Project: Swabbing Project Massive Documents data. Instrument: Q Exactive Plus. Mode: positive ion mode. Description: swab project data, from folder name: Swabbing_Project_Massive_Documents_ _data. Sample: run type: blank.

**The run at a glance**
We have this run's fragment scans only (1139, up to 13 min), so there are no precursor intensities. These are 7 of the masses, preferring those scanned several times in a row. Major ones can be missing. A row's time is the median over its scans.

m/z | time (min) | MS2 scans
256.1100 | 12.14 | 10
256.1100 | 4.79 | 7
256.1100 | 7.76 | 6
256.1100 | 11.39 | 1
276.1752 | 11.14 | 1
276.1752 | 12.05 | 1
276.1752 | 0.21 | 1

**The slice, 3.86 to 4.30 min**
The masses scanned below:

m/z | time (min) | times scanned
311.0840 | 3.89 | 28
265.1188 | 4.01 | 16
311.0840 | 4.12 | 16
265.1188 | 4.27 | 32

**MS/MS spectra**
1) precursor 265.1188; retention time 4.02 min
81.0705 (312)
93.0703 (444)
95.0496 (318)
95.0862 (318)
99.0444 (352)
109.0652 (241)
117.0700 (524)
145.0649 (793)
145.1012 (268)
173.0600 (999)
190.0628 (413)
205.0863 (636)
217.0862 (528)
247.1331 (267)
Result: Tentative composition C13H17N2O4+.
Peak formulas, by exact mass: 205.0863 C12H13O3+; 190.0628 C11H10O3+•; 173.0600 C11H9O2+; 145.1012 C11H13+; 145.0649 C10H9O+; 117.0700 C9H9+; 109.0652 C7H9O+; 99.0444 C5H7O2+; 95.0862 C7H11+; 95.0496 C6H7O+; 93.0703 C7H9+; 81.0705 C6H9+

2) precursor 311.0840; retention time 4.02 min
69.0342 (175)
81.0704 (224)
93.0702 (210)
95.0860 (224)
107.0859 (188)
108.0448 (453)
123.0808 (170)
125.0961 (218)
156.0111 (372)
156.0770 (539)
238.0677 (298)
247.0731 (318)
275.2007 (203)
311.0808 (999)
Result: Likely Sulfadimethoxine, COc1cc(NS(=O)(=O)c2ccc(N)cc2)nc(OC)n1 or a close isomer (C12H14N4O4S, [M+H]+). This scan alone may not settle the call.
Ranked candidates for C12H14N4O4S [M+H]+: Sulfadimethoxine, COc1cc(NS(=O)(=O)c2ccc(N)cc2)nc(OC)n1, p=31%; Sulfadoxine, COc1ncnc(NS(=O)(=O)c2ccc(N)cc2)c1OC, p=6%; sulphamoprine, COc1cc(OC)nc(NS(=O)(=O)c2ccc(N)cc2)n1, p=5%; other, p=58%
Peak formulas, by exact mass: 311.0808 C12H15N4O4S+ precursor; 156.0770 C6H10N3O2+; 156.0111 C6H6NO2S+; 125.0961 C8H13O+; 123.0808 C8H11O+; 108.0448 C6H6NO+; 107.0859 C8H11+; 95.0860 C7H11+; 93.0702 C7H9+; 81.0704 C6H9+; 69.0342 C4H5O+

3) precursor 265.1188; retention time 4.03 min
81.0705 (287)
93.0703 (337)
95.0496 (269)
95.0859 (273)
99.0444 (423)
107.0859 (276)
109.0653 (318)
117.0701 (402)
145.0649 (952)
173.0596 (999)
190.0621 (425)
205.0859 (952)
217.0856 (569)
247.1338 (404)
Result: Tentative composition C13H17N2O4+.
Peak formulas, by exact mass: 205.0859 C12H13O3+; 190.0621 C11H10O3+•; 173.0596 C11H9O2+; 145.0649 C10H9O+; 117.0701 C9H9+; 109.0653 C7H9O+; 107.0859 C8H11+; 99.0444 C5H7O2+; 95.0859 C7H11+; 95.0496 C6H7O+; 93.0703 C7H9+; 81.0705 C6H9+

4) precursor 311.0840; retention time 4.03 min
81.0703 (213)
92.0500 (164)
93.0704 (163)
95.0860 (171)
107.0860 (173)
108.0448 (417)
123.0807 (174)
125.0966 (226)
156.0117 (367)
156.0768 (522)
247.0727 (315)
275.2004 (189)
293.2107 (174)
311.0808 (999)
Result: Likely Sulfadimethoxine, COc1cc(NS(=O)(=O)c2ccc(N)cc2)nc(OC)n1 or a close isomer (C12H14N4O4S, [M+H]+). This scan alone may not settle the call.
Ranked candidates for C12H14N4O4S [M+H]+: Sulfadimethoxine, COc1cc(NS(=O)(=O)c2ccc(N)cc2)nc(OC)n1, p=35%; Sulfadoxine, COc1ncnc(NS(=O)(=O)c2ccc(N)cc2)c1OC, p=7%; sulphamoprine, COc1cc(OC)nc(NS(=O)(=O)c2ccc(N)cc2)n1, p=5%; other, p=53%
Peak formulas, by exact mass: 311.0808 C12H15N4O4S+ precursor; 247.0727 C12H11N2O4+; 156.0768 C6H10N3O2+; 156.0117 C6H6NO2S+; 125.0966 C8H13O+; 123.0807 C8H11O+; 108.0448 C6H6NO+; 107.0860 C8H11+; 95.0860 C7H11+; 93.0704 C7H9+; 92.0500 C6H6N+; 81.0703 C6H9+

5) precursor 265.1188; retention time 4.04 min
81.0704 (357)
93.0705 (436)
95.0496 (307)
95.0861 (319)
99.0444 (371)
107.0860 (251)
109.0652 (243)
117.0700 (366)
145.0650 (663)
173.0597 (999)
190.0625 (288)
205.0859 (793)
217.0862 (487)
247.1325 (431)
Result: Tentative composition C13H17N2O4+.
Peak formulas, by exact mass: 205.0859 C12H13O3+; 190.0625 C11H10O3+•; 173.0597 C11H9O2+; 145.0650 C10H9O+; 117.0700 C9H9+; 109.0652 C7H9O+; 107.0860 C8H11+; 99.0444 C5H7O2+; 95.0861 C7H11+; 95.0496 C6H7O+; 93.0705 C7H9+; 81.0704 C6H9+

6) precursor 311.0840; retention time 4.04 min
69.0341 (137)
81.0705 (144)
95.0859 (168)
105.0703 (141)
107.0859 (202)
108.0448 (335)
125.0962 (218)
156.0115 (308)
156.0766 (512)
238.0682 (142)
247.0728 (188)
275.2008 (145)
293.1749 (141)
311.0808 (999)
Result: Likely Sulfadimethoxine, COc1cc(NS(=O)(=O)c2ccc(N)cc2)nc(OC)n1 or a close isomer (C12H14N4O4S, [M+H]+). This scan alone may not settle the call.
Ranked candidates for C12H14N4O4S [M+H]+: Sulfadimethoxine, COc1cc(NS(=O)(=O)c2ccc(N)cc2)nc(OC)n1, p=31%; Sulfadoxine, COc1ncnc(NS(=O)(=O)c2ccc(N)cc2)c1OC, p=6%; sulphamoprine, COc1cc(OC)nc(NS(=O)(=O)c2ccc(N)cc2)n1, p=5%; other, p=58%
Peak formulas, by exact mass: 311.0808 C12H15N4O4S+ precursor; 247.0728 C12H11N2O4+; 238.0682 C9H10N4O4+•; 156.0766 C6H10N3O2+; 156.0115 C6H6NO2S+; 125.0962 C8H13O+; 108.0448 C6H6NO+; 107.0859 C8H11+; 105.0703 C8H9+; 95.0859 C7H11+; 81.0705 C6H9+; 69.0341 C4H5O+

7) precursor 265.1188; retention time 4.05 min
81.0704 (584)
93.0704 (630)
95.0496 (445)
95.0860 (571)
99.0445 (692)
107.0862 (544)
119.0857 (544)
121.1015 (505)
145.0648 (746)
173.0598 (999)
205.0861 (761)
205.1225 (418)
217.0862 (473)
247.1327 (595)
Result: Tentative composition C13H17N2O4+.
Peak formulas, by exact mass: 205.0861 C12H13O3+; 173.0598 C11H9O2+; 145.0648 C10H9O+; 121.1015 C9H13+; 119.0857 C9H11+; 107.0862 C8H11+; 99.0445 C5H7O2+; 95.0860 C7H11+; 95.0496 C6H7O+; 93.0704 C7H9+; 81.0704 C6H9+

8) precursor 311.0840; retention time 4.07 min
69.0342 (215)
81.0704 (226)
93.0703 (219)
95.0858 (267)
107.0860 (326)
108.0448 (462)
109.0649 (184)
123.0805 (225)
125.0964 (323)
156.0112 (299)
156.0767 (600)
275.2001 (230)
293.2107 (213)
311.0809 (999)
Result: Tentatively Sulfadimethoxine, COc1cc(NS(=O)(=O)c2ccc(N)cc2)nc(OC)n1 or a related isomer (C12H14N4O4S, [M+H]+). This scan alone may not settle the call.
Ranked candidates for C12H14N4O4S [M+H]+: Sulfadimethoxine, COc1cc(NS(=O)(=O)c2ccc(N)cc2)nc(OC)n1, p=27%; Sulfadoxine, COc1ncnc(NS(=O)(=O)c2ccc(N)cc2)c1OC, p=6%; sulphamoprine, COc1cc(OC)nc(NS(=O)(=O)c2ccc(N)cc2)n1, p=4%; other, p=63%
Peak formulas, by exact mass: 311.0809 C12H15N4O4S+ precursor; 156.0767 C6H10N3O2+; 156.0112 C6H6NO2S+; 125.0964 C8H13O+; 123.0805 C8H11O+; 109.0649 C7H9O+; 108.0448 C6H6NO+; 107.0860 C8H11+; 95.0858 C7H11+; 93.0703 C7H9+; 81.0704 C6H9+; 69.0342 C4H5O+

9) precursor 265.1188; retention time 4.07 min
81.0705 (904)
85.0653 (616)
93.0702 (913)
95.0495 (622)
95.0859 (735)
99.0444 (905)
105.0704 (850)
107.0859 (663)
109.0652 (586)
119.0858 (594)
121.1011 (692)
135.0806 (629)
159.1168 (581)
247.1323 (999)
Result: Ion formula C13H17N2O4+; adduct and structure open. Class: Carboxylic acids and derivatives. This scan alone may not settle the call.
Peak formulas, by exact mass: 159.1168 C12H15+; 135.0806 C9H11O+; 121.1011 C9H13+; 119.0858 C9H11+; 109.0652 C7H9O+; 107.0859 C8H11+; 105.0704 C8H9+; 99.0444 C5H7O2+; 95.0859 C7H11+; 95.0495 C6H7O+; 93.0702 C7H9+; 85.0653 C5H9O+; 81.0705 C6H9+

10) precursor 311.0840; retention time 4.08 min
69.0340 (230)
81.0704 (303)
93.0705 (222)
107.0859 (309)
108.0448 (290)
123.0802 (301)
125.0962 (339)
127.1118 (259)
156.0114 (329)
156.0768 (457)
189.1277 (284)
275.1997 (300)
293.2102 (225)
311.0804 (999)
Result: Likely Sulfadimethoxine, COc1cc(NS(=O)(=O)c2ccc(N)cc2)nc(OC)n1 or a close isomer (C12H14N4O4S, [M+H]+). This scan alone may not settle the call.
Ranked candidates for C12H14N4O4S [M+H]+: Sulfadimethoxine, COc1cc(NS(=O)(=O)c2ccc(N)cc2)nc(OC)n1, p=35%; Sulfadoxine, COc1ncnc(NS(=O)(=O)c2ccc(N)cc2)c1OC, p=7%; sulphamoprine, COc1cc(OC)nc(NS(=O)(=O)c2ccc(N)cc2)n1, p=5%; other, p=53%
Peak formulas, by exact mass: 311.0804 C12H15N4O4S+ precursor; 156.0768 C6H10N3O2+; 156.0114 C6H6NO2S+; 125.0962 C8H13O+; 123.0802 C8H11O+; 108.0448 C6H6NO+; 107.0859 C8H11+; 93.0705 C7H9+; 81.0704 C6H9+; 69.0340 C4H5O+

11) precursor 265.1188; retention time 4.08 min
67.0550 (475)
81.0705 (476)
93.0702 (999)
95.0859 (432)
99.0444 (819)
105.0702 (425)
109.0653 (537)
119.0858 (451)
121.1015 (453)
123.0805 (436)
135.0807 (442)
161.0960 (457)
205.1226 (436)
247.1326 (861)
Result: [M+H]+ of C13H16N2O4, probably Phenylacetylglutamine, NC(=O)CCC(NC(=O)Cc1ccccc1)C(=O)O. Class: Carboxylic acids and derivatives. This scan alone may not settle the call.
Ranked candidates for C13H16N2O4 [M+H]+: Phenylacetylglutamine, NC(=O)CCC(NC(=O)Cc1ccccc1)C(=O)O, p=75%; (2-phenylacetyl) (2S)-2,5-diamino-5-oxopentanoate, NC(=O)CCC(N)C(=O)OC(=O)Cc1ccccc1, p=4%; other, p=21%
Peak formulas, by exact mass: 161.0960 C11H13O+; 135.0807 C9H11O+; 123.0805 C8H11O+; 121.1015 C9H13+; 119.0858 C9H11+; 109.0653 C7H9O+; 105.0702 C8H9+; 99.0444 C5H7O2+; 95.0859 C7H11+; 93.0702 C7H9+ (piece *Cc1ccccc1); 81.0705 C6H9+; 67.0550 C5H7+

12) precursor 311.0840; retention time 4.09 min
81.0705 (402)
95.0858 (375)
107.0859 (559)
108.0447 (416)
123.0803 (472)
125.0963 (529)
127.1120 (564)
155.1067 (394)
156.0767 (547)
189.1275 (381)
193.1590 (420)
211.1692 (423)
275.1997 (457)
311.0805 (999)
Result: Tentative composition C12H15N4O4S+. This scan alone may not settle the call.
Peak formulas, by exact mass: 311.0805 C12H15N4O4S+ precursor; 189.1275 C11H15N3+•; 156.0767 C6H10N3O2+; 155.1067 C9H15O2+; 125.0963 C8H13O+; 123.0803 C8H11O+; 108.0447 C6H6NO+; 107.0859 C8H11+; 95.0858 C7H11+; 81.0705 C6H9+

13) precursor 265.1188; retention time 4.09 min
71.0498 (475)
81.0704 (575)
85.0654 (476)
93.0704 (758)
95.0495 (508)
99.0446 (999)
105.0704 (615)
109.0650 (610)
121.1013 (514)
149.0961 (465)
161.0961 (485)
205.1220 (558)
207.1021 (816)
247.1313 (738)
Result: [M+H]+ of C13H16N2O4, probably Phenylacetylglutamine, NC(=O)CCC(NC(=O)Cc1ccccc1)C(=O)O. Class: Carboxylic acids and derivatives. This scan alone may not settle the call.
Ranked candidates for C13H16N2O4 [M+H]+: Phenylacetylglutamine, NC(=O)CCC(NC(=O)Cc1ccccc1)C(=O)O, p=75%; (2-phenylacetyl) (2S)-2,5-diamino-5-oxopentanoate, NC(=O)CCC(N)C(=O)OC(=O)Cc1ccccc1, p=4%; other, p=21%
Peak formulas, by exact mass: 207.1021 C12H15O3+; 161.0961 C11H13O+; 149.0961 C10H13O+; 121.1013 C9H13+; 109.0650 C7H9O+; 105.0704 C8H9+; 99.0446 C5H7O2+; 95.0495 C6H7O+; 93.0704 C7H9+ (piece *Cc1ccccc1); 85.0654 C5H9O+; 81.0704 C6H9+; 71.0498 C4H7O+

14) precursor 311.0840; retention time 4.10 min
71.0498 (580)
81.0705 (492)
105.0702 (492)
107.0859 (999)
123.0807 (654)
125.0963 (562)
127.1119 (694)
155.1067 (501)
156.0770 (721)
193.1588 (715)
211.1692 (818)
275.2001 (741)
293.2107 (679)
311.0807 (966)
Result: Likely Sulfadimethoxine, COc1cc(NS(=O)(=O)c2ccc(N)cc2)nc(OC)n1 or a close isomer (C12H14N4O4S, [M+H]+). This scan alone may not settle the call.
Ranked candidates for C12H14N4O4S [M+H]+: Sulfadimethoxine, COc1cc(NS(=O)(=O)c2ccc(N)cc2)nc(OC)n1, p=31%; Sulfadoxine, COc1ncnc(NS(=O)(=O)c2ccc(N)cc2)c1OC, p=6%; sulphamoprine, COc1cc(OC)nc(NS(=O)(=O)c2ccc(N)cc2)n1, p=5%; other, p=58%
Peak formulas, by exact mass: 311.0807 C12H15N4O4S+ precursor; 156.0770 C6H10N3O2+; 155.1067 C9H15O2+; 125.0963 C8H13O+; 123.0807 C8H11O+; 107.0859 C8H11+; 105.0702 C8H9+; 81.0705 C6H9+; 71.0498 C4H7O+

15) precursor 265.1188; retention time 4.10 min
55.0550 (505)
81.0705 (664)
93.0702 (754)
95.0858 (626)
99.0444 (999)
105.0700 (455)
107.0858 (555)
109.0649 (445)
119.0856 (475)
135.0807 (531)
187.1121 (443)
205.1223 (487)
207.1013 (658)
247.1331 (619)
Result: [M+H]+ of C13H16N2O4, probably Phenylacetylglutamine, NC(=O)CCC(NC(=O)Cc1ccccc1)C(=O)O. Class: Carboxylic acids and derivatives. This scan alone may not settle the call.
Ranked candidates for C13H16N2O4 [M+H]+: Phenylacetylglutamine, NC(=O)CCC(NC(=O)Cc1ccccc1)C(=O)O, p=75%; (2-phenylacetyl) (2S)-2,5-diamino-5-oxopentanoate, NC(=O)CCC(N)C(=O)OC(=O)Cc1ccccc1, p=4%; other, p=21%
Peak formulas, by exact mass: 207.1013 C12H15O3+; 135.0807 C9H11O+; 119.0856 C9H11+; 109.0649 C7H9O+; 107.0858 C8H11+; 105.0700 C8H9+; 99.0444 C5H7O2+; 95.0858 C7H11+; 93.0702 C7H9+ (piece *Cc1ccccc1); 81.0705 C6H9+; 55.0550 C4H7+

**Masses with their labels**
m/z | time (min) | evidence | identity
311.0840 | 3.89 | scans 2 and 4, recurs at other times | likely Sulfadimethoxine or an isomer, C12H14N4O4S [M+H]+, often an added standard (perhaps background, or a peak's tail)
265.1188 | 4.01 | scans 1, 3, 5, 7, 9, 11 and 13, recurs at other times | likely Phenylacetylglutamine, C13H16N2O4 [M+H]+ (perhaps background, or a peak's tail)
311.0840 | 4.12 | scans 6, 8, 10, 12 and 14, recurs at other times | likely Sulfadimethoxine or an isomer, C12H14N4O4S [M+H]+, often an added standard (perhaps background, or a peak's tail)
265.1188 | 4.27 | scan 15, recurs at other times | likely Phenylacetylglutamine, C13H16N2O4 [M+H]+ (perhaps background, or a peak's tail)